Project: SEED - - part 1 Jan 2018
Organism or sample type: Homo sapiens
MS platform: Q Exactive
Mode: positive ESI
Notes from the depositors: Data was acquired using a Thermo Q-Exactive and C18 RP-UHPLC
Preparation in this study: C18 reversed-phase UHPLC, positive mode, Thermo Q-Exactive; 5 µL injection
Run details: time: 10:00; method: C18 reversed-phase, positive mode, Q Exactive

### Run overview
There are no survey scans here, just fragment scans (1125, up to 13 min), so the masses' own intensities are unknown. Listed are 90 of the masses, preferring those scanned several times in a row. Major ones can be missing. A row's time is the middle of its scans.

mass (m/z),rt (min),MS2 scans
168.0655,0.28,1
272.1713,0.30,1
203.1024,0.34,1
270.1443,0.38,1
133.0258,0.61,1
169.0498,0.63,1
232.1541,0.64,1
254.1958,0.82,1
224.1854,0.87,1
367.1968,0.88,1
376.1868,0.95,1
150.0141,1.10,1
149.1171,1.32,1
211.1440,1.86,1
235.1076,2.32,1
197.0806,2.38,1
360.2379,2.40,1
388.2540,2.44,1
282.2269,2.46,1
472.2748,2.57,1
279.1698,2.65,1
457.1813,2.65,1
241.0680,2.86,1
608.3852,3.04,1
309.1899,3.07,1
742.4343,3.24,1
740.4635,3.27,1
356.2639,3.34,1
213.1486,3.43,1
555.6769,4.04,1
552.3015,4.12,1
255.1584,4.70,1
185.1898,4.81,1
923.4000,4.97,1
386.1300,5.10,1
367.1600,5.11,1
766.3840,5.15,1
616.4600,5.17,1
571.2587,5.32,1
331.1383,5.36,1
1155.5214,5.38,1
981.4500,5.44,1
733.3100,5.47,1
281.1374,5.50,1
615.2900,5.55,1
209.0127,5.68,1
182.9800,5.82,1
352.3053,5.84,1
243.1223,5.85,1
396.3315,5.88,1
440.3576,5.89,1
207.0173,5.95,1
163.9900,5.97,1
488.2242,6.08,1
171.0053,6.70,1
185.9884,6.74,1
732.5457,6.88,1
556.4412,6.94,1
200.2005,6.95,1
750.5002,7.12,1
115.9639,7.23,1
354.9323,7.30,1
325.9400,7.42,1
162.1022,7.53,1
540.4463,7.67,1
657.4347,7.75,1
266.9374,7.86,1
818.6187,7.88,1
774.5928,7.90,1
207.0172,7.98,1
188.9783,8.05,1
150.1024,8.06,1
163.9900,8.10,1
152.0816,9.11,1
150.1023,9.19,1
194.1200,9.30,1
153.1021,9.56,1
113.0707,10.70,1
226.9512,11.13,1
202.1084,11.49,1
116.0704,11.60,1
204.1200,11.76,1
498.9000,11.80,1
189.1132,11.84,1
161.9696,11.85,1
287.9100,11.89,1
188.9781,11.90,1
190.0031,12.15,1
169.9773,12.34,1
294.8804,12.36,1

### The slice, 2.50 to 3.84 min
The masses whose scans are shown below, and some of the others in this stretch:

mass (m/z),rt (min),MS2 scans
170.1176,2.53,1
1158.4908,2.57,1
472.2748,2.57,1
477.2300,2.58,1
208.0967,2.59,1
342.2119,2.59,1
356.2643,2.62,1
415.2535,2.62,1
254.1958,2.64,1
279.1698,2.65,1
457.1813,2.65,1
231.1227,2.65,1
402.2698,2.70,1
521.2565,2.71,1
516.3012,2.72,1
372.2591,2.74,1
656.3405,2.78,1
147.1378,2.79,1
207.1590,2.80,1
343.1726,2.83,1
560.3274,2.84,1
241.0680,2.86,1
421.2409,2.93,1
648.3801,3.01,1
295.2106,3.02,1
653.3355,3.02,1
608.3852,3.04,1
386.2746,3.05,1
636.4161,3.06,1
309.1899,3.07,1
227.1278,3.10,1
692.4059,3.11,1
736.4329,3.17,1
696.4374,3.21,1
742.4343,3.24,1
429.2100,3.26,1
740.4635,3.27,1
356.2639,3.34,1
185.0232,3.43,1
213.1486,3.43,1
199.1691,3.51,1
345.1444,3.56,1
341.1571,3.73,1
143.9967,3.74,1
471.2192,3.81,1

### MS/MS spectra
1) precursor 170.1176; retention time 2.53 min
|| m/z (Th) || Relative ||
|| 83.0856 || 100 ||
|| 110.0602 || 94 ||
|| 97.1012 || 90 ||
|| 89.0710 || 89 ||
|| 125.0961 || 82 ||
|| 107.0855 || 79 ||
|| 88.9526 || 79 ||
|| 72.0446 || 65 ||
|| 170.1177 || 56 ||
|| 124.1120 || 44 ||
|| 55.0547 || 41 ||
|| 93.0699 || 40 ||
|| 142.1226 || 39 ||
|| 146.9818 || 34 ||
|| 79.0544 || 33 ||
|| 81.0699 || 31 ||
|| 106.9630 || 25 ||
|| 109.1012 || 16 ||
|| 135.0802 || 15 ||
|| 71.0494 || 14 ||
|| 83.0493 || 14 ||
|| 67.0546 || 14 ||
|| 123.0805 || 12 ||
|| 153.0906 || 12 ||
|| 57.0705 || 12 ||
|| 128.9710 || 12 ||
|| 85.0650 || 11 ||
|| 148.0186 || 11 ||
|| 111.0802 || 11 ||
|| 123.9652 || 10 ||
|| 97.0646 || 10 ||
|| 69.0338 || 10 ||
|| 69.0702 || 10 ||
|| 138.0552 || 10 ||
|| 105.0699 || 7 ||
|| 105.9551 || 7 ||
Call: Composition C9H16NO2+; not identified further.
Peak formulas, by exact mass: 55.0547 C4H7+ | 57.0705 C4H9+ | 67.0546 C5H7+ | 69.0338 C4H5O+ | 69.0702 C5H9+ | 71.0494 C4H7O+ loss of C5H9NO | 72.0446 C3H6NO+ loss of C6H10O | 79.0544 C6H7+ loss of C3H9NO2 | 81.0699 C6H9+ loss of C3H7NO2 | 83.0493 C5H7O+ loss of C4H9NO | 83.0856 C6H11+ loss of C3H5NO2 | 85.0650 C5H9O+ loss of C4H7NO | 93.0699 C7H9+ loss of C2H7NO2 | 97.0646 C6H9O+ loss of C3H7NO | 97.1012 C7H13+ loss of C2H3NO2 | 105.0699 C8H9+ | 107.0855 C8H11+ loss of CH5NO2 | 109.1012 C8H13+ loss of CH3NO2 | 110.0602 C6H8NO+ loss of C3H8O | 111.0802 C7H11O+ loss of C2H5NO | 123.0805 C8H11O+ loss of CH5NO | 124.1120 C8H14N+ loss of CH2O2 | 125.0961 C8H13O+ loss of CH3NO | 135.0802 C9H11O+ loss of H2O + NH3 | 142.1226 C8H16NO+ loss of CO | 153.0906 C9H13O2+ loss of NH3 | 170.1177 C9H16NO2+ (precursor)

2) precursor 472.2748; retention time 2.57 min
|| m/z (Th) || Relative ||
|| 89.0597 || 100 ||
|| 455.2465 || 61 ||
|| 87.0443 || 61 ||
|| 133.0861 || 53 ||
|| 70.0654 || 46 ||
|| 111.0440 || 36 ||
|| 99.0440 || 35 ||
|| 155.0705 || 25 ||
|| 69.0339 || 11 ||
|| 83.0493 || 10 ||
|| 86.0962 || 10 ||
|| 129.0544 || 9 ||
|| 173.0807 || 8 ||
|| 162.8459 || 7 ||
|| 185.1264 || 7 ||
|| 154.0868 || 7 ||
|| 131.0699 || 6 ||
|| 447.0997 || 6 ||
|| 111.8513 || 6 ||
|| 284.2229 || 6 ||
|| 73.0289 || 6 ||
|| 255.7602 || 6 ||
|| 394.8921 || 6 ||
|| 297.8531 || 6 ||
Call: Composition C20H42NO11+; not identified further.
Peak formulas, by exact mass: 69.0339 C4H5O+ | 73.0289 C3H5O2+ | 83.0493 C5H7O+ | 87.0443 C4H7O2+ | 89.0597 C4H9O2+ | 99.0440 C5H7O2+ | 111.0440 C6H7O2+ | 129.0544 C6H9O3+ | 131.0699 C6H11O3+ | 133.0861 C6H13O3+ | 154.0868 C8H12NO2+ | 155.0705 C8H11O3+ | 173.0807 C8H13O4+ | 455.2465 C20H39O11+ loss of NH3

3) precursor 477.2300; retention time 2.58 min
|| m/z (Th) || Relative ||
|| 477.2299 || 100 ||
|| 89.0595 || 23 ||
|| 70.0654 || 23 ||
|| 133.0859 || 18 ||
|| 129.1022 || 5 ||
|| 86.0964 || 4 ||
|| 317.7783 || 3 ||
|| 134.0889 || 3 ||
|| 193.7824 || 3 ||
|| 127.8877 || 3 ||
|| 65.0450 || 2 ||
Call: Small ions: 89.0595 C4H9O2+, 86.0964 C5H12N+, 70.0654 C4H8N+. No formula scored well. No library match.

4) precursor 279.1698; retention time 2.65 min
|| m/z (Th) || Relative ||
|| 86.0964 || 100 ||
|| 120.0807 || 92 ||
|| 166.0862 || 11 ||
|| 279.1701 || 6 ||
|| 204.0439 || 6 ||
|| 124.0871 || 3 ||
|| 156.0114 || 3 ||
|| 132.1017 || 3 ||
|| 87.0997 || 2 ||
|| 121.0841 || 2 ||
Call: Putatively H-Leu-Phe-OH (C15H22N2O3, [M+H]+): CC(C)CC(N)C(=O)NC(Cc1ccccc1)C(=O)O No standard was run, so an isomer is possible. Class: Organic acids and derivatives > Carboxylic acids and derivatives.
Peak formulas, by exact mass: 86.0964 C5H12N+ | 120.0807 C8H10N+ | 166.0862 C9H12NO2+ | 279.1701 C15H23N2O3+ (precursor)

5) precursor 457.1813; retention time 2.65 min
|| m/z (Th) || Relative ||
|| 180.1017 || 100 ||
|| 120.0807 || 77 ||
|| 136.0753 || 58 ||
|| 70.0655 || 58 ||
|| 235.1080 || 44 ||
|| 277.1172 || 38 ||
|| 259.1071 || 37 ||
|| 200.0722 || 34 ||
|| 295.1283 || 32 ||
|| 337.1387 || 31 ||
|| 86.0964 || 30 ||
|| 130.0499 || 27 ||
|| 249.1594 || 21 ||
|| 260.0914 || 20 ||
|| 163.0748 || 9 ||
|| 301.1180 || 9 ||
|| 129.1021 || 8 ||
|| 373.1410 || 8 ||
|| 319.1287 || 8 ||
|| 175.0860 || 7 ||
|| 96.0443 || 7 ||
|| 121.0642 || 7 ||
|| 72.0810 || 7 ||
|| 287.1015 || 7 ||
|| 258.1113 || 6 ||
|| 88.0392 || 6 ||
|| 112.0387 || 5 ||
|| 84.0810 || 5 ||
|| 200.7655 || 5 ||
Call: Ion C20H29N2O10+, likely [M+H]+ of C20H28N2O10; structure open. Class: Carboxylic acids and derivatives.
Chance of each structure for C20H28N2O10 [M+H]+: COC(=O)C(Cc1ccccc1)NC(=O)C(N)CC(=O)OC1OC(CO)C(O)C(O)C1O (in silico) 13% | COC(=O)C(Cc1ccccc1)NC(=O)C(N)CC(=O)OC(C=O)C(O)C(O)C(O)CO 5% | not listed 82%
Peak formulas, by exact mass: 70.0655 C4H8N+ | 72.0810 C4H10N+ | 84.0810 C5H10N+ | 86.0964 C5H12N+ | 88.0392 C3H6NO2+ | 96.0443 C5H6NO+ | 112.0387 C5H6NO2+ | 120.0807 C8H10N+ | 121.0642 C8H9O+ | 129.1021 C6H13N2O+ | 130.0499 C5H8NO3+ | 136.0753 C8H10NO+ | 163.0748 C10H11O2+ | 175.0860 C10H11N2O+ | 180.1017 C10H14NO2+ | 235.1080 C12H15N2O3+ | 249.1594 C14H21N2O2+ | 258.1113 C15H16NO3+ | 259.1071 C14H15N2O3+ | 260.0914 C14H14NO4+ | 277.1172 C14H17N2O4+ | 295.1283 C14H19N2O5+ | 319.1287 C16H19N2O5+ | 337.1387 C16H21N2O6+ | 373.1410 C19H21N2O6+

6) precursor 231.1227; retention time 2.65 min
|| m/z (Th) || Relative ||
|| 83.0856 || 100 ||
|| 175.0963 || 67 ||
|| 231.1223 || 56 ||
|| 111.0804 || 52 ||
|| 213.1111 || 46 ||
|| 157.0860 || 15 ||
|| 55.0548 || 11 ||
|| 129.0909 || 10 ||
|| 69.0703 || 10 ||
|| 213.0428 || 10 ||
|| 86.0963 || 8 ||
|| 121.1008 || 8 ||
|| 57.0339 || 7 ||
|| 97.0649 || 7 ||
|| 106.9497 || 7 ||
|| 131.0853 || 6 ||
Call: Ion C11H19O5+, likely [M+H]+ of C11H18O5; structure open.
Chance of each structure for C11H18O5 [M+H]+: 8-(oxiran-2-ylmethoxy)-8-oxooctanoic acid, O=C(O)CCCCCCC(=O)OCC1CO1 29% | not listed 71%
Peak formulas, by exact mass: 55.0548 C4H7+ | 57.0339 C3H5O+ | 69.0703 C5H9+ | 83.0856 C6H11+ | 97.0649 C6H9O+ | 111.0804 C7H11O+ | 121.1008 C9H13+ | 129.0909 C7H13O2+ | 131.0853 C10H11+ | 157.0860 C8H13O3+ loss of C3H6O2 | 175.0963 C8H15O4+ loss of C3H4O | 213.1111 C11H17O4+ loss of H2O | 231.1223 C11H19O5+ (precursor)

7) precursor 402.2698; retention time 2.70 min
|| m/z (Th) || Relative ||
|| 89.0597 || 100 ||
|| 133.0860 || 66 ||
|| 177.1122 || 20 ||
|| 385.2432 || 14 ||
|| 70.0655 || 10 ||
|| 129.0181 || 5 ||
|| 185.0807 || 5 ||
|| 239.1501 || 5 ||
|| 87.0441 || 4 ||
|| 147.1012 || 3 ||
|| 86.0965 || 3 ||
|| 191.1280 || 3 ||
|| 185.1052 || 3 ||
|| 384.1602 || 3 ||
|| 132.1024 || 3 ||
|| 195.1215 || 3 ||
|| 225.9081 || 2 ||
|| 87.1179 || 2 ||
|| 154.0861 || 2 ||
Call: Ion C17H40NO9+, likely [M+NH4]+ of C17H36O9; structure open. Class: Organooxygen compounds.
Chance of each structure for C17H36O9 [M+NH4]+: COCCOCCOCCOCCOCCOCCOCCOCCO 23% | OCCOCCOCCOCCCOCCOCCOCCOCCO (in silico) 6% | OCCOCCOCCCOCCOCCOCCOCCOCCO (in silico) 3% | not listed 68%
Peak formulas, by exact mass: 87.0441 C4H7O2+ | 89.0597 C4H9O2+ | 129.0181 C5H5O4+ | 133.0860 C6H13O3+ | 177.1122 C8H17O4+ | 185.0807 C9H13O4+ | 239.1501 C10H23O6+ | 385.2432 C17H37O9+ loss of NH3

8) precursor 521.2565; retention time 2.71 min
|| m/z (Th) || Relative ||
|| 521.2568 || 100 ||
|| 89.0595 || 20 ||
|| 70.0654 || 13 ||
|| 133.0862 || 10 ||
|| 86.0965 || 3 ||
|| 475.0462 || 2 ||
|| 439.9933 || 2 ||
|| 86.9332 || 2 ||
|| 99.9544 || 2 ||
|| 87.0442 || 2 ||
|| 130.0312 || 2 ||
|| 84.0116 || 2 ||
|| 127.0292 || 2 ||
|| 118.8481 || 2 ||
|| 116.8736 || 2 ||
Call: Tentative composition C23H38N4NaO8+. This ion alone may not settle the call.
Peak formulas, by exact mass: 70.0654 C4H8N+ | 86.0965 C5H12N+ | 87.0442 C4H7O2+ | 89.0595 C4H9O2+ | 133.0862 C6H13O3+ | 521.2568 C23H38N4NaO8+ (precursor)

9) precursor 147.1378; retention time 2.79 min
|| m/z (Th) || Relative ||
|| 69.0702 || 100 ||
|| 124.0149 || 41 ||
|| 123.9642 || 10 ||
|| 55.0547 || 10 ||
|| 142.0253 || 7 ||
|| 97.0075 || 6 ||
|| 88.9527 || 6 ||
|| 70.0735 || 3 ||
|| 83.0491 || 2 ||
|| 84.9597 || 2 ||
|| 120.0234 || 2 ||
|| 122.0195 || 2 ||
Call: Ion C8H19O2+, likely [M+H]+ of C8H18O2; structure open.
Chance of each structure for C8H18O2 [M+H]+: Etohexadiol, CCCC(O)C(CC)CO 17% | not listed 83%
Peak formulas, by exact mass: 55.0547 C4H7+ | 69.0702 C5H9+

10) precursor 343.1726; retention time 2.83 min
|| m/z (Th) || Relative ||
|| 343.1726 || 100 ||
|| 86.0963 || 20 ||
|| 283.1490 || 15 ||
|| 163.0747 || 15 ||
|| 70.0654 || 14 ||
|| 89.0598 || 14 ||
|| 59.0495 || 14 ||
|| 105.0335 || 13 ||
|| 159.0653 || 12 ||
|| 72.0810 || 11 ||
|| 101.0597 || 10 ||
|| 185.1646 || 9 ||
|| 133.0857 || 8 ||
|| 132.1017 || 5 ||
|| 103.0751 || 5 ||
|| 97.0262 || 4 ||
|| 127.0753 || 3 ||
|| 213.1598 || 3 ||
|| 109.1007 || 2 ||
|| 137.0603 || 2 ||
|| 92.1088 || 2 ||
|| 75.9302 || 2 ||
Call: Small ions: 137.0603 C8H9O2+, 109.1007 C8H13+, 89.0598 C4H9O2+, 86.0963 C5H12N+, 72.0810 C4H10N+, 70.0654 C4H8N+, 59.0495 C3H7O+. No formula scored well. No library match.

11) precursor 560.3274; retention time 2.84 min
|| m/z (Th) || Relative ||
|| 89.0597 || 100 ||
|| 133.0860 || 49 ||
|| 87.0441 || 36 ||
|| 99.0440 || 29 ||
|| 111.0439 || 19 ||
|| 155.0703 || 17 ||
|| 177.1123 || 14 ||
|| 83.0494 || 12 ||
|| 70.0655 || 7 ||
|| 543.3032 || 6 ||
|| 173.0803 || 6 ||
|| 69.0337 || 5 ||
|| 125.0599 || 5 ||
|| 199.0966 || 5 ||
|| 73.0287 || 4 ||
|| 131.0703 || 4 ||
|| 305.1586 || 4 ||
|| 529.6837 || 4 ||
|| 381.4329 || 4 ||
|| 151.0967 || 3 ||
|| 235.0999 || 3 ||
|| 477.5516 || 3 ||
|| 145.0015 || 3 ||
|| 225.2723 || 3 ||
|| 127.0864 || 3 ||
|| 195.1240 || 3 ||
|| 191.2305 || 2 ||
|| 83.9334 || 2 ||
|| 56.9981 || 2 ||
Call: Ion C24H50NO13+, likely [M+NH4]+ of C24H46O13; structure open.
Peak formulas, by exact mass: 69.0337 C4H5O+ | 73.0287 C3H5O2+ | 83.0494 C5H7O+ | 87.0441 C4H7O2+ | 89.0597 C4H9O2+ | 99.0440 C5H7O2+ | 111.0439 C6H7O2+ | 125.0599 C7H9O2+ | 131.0703 C6H11O3+ | 133.0860 C6H13O3+ | 155.0703 C8H11O3+ | 173.0803 C8H13O4+ | 177.1123 C8H17O4+ | 199.0966 C10H15O4+ | 543.3032 C24H47O13+ loss of NH3

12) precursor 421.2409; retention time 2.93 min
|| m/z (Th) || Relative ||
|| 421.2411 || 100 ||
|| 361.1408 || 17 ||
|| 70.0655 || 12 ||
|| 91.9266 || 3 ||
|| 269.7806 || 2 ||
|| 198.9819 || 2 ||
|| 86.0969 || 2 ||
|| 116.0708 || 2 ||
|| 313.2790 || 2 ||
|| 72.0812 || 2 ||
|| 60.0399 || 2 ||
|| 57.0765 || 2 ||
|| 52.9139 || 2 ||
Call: Small ions: 116.0708 C5H10NO2+, 86.0969 C5H12N+, 72.0812 C4H10N+, 70.0655 C4H8N+. No formula scored well. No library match.

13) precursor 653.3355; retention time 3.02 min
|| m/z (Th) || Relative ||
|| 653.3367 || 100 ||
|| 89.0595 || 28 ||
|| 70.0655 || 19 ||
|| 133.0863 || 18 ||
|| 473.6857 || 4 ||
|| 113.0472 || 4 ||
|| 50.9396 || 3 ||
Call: Small ions: 133.0863 C6H13O3+, 89.0595 C4H9O2+, 70.0655 C4H8N+. No formula scored well. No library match.

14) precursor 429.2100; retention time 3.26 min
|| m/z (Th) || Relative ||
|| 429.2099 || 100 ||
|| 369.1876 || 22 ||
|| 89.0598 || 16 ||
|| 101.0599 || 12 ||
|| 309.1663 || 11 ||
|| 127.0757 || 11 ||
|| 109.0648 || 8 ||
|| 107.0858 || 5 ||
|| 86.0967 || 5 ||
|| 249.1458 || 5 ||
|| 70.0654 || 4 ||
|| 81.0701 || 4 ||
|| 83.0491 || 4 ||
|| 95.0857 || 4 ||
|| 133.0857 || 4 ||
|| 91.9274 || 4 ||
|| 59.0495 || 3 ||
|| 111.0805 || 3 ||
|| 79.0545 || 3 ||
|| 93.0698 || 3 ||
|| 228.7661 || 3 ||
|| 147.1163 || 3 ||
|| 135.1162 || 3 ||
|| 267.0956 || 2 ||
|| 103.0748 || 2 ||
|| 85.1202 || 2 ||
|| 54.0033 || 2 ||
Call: Neutral losses: C2H4O2 to 369.1876, C6H12O6 to 249.1458. Small ions: 147.1163 C11H15+, 135.1162 C10H15+, 127.0757 C7H11O2+, 111.0805 C7H11O+, 109.0648 C7H9O+, 107.0858 C8H11+, 101.0599 C5H9O2+, 95.0857 C7H11+, 93.0698 C7H9+, 89.0598 C4H9O2+, 86.0967 C5H12N+, 81.0701 C6H9+, 79.0545 C6H7+, 70.0654 C4H8N+, 59.0495 C3H7O+. No formula scored well. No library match.

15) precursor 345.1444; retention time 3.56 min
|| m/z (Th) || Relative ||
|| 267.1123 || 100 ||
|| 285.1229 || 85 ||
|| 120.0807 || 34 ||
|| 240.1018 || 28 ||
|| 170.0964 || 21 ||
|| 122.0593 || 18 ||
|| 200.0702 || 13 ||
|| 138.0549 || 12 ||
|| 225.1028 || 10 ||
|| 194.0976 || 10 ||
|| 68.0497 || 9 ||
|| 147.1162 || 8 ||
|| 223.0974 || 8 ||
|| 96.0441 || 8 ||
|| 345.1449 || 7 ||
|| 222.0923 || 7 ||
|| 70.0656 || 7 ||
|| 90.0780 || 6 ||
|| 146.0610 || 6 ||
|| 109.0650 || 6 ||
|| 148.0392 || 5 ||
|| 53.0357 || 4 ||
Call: Neutral losses: C2H4O2 to 285.1229. Tentative formulas, best first: C18H21N2O5+, score 0.78. The first would be C18H20N2O5 as [M+H]+. Assuming C18H21N2O5+: fragments: 285.1229 C16H17N2O3+, 267.1123 C16H15N2O2+, 240.1018 C15H14NO2+, 225.1028 C14H13N2O+, 223.0974 C12H15O4+, 222.0923 C15H12NO+, 200.0702 C12H10NO2+, 170.0964 C12H12N+, 148.0392 C8H6NO2+, 147.1162 C11H15+, 146.0610 C9H8NO+, 138.0549 C7H8NO2+, 122.0593 C7H8NO+, 120.0807 C8H10N+, 109.0650 C7H9O+, 96.0441 C5H6NO+, 70.0656 C4H8N+, 68.0497 C4H6N+. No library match.

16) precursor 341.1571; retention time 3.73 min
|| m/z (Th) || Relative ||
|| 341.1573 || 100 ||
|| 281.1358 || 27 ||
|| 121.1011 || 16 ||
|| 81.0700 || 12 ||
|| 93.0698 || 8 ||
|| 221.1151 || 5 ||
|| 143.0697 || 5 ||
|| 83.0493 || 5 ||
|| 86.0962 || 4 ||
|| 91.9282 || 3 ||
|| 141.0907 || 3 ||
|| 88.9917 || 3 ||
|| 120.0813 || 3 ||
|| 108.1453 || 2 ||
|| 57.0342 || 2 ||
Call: Neutral losses: C2H4O2 to 281.1358. Small ions: 121.1011 C9H13+, 120.0813 C8H10N+, 93.0698 C7H9+, 86.0962 C5H12N+, 83.0493 C5H7O+, 81.0700 C6H9+, 57.0342 C3H5O+. No formula scored well. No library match.

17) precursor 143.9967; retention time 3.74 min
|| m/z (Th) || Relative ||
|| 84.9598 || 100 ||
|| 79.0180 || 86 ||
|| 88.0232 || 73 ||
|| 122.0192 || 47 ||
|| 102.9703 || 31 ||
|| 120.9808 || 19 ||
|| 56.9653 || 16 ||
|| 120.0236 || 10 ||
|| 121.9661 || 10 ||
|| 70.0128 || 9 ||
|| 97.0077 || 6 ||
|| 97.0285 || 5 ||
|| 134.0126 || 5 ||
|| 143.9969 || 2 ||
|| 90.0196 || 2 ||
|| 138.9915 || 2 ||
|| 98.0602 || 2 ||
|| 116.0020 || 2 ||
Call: Small ions: 97.0285 C5H5O2+, 79.0180 C5H3O+. No formula scored well. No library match.

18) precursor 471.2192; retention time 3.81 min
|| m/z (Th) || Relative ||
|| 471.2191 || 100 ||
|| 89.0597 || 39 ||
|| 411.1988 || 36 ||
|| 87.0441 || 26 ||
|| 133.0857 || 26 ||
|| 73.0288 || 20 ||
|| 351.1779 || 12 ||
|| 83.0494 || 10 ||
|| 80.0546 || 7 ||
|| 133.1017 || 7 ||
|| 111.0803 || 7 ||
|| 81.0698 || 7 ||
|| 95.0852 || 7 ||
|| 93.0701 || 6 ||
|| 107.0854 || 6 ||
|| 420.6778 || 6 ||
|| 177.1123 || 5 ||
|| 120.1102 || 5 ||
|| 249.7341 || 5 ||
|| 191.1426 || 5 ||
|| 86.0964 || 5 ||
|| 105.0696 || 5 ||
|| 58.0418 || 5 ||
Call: Neutral losses: C2H4O2 to 411.1988. Small ions: 133.1017 C10H13+, 107.0854 C8H11+, 105.0696 C8H9+, 95.0852 C7H11+, 93.0701 C7H9+, 89.0597 C4H9O2+, 87.0441 C4H7O2+, 86.0964 C5H12N+, 83.0494 C5H7O+, 81.0698 C6H9+, 73.0288 C3H5O2+. No formula scored well. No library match.

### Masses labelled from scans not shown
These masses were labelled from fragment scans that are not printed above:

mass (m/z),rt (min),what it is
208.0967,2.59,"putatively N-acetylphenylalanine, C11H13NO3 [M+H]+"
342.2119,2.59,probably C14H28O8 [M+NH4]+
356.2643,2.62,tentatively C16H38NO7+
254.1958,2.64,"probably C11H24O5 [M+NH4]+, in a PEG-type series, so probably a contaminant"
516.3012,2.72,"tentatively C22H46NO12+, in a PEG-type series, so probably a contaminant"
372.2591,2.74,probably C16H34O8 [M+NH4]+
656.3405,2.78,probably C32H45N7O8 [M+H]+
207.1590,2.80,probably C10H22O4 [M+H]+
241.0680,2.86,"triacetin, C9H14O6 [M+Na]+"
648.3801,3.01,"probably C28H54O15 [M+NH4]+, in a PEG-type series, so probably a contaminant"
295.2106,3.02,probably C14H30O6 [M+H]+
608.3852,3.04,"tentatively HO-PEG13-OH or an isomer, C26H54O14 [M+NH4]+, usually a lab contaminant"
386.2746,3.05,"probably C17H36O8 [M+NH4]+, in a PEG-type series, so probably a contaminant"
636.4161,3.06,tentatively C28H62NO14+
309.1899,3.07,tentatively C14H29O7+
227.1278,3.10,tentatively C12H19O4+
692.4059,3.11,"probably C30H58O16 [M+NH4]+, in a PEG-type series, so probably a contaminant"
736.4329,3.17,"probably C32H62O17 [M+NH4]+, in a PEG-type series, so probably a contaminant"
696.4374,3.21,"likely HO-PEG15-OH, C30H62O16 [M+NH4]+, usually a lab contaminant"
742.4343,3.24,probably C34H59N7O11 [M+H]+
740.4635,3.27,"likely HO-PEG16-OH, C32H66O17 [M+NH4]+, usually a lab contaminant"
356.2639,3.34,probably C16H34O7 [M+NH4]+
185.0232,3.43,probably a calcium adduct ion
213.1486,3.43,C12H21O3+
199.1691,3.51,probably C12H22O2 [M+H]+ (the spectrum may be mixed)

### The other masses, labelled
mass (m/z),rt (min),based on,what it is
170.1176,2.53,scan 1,C9H16NO2+
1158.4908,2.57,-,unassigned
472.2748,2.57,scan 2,"C20H42NO11+, in a PEG-type series, so probably a contaminant"
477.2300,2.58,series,"probably a PEG-type polymer or detergent, in a series with steps of C2H4O"
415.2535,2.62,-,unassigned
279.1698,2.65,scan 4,"putatively H-Leu-Phe-OH or an isomer, C15H22N2O3 [M+H]+"
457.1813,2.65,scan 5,probably C20H28N2O10 [M+H]+
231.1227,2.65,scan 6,probably C11H18O5 [M+H]+
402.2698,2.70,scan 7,probably C17H36O9 [M+NH4]+
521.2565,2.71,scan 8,tentatively C23H38N4NaO8+
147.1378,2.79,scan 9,probably C8H18O2 [M+H]+
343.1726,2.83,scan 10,unassigned
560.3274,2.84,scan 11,"probably C24H46O13 [M+NH4]+, in a PEG-type series, so probably a contaminant"
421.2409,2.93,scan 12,unassigned
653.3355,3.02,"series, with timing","probably [M+Na]+ of the molecule that gives 648.3801 (C28H54O15), in a PEG-type series, so probably a contaminant"
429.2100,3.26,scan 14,unassigned
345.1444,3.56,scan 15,unassigned
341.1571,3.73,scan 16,unassigned
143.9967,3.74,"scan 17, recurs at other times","unassigned (perhaps background, or a peak's tail)"
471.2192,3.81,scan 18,unassigned

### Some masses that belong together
- At 3.01 min, 2 masses probably come from one molecule, C28H54O15, in a PEG-type series, so probably a contaminant: 648.3801 [M+NH4]+ and 653.3355 [M+Na]+.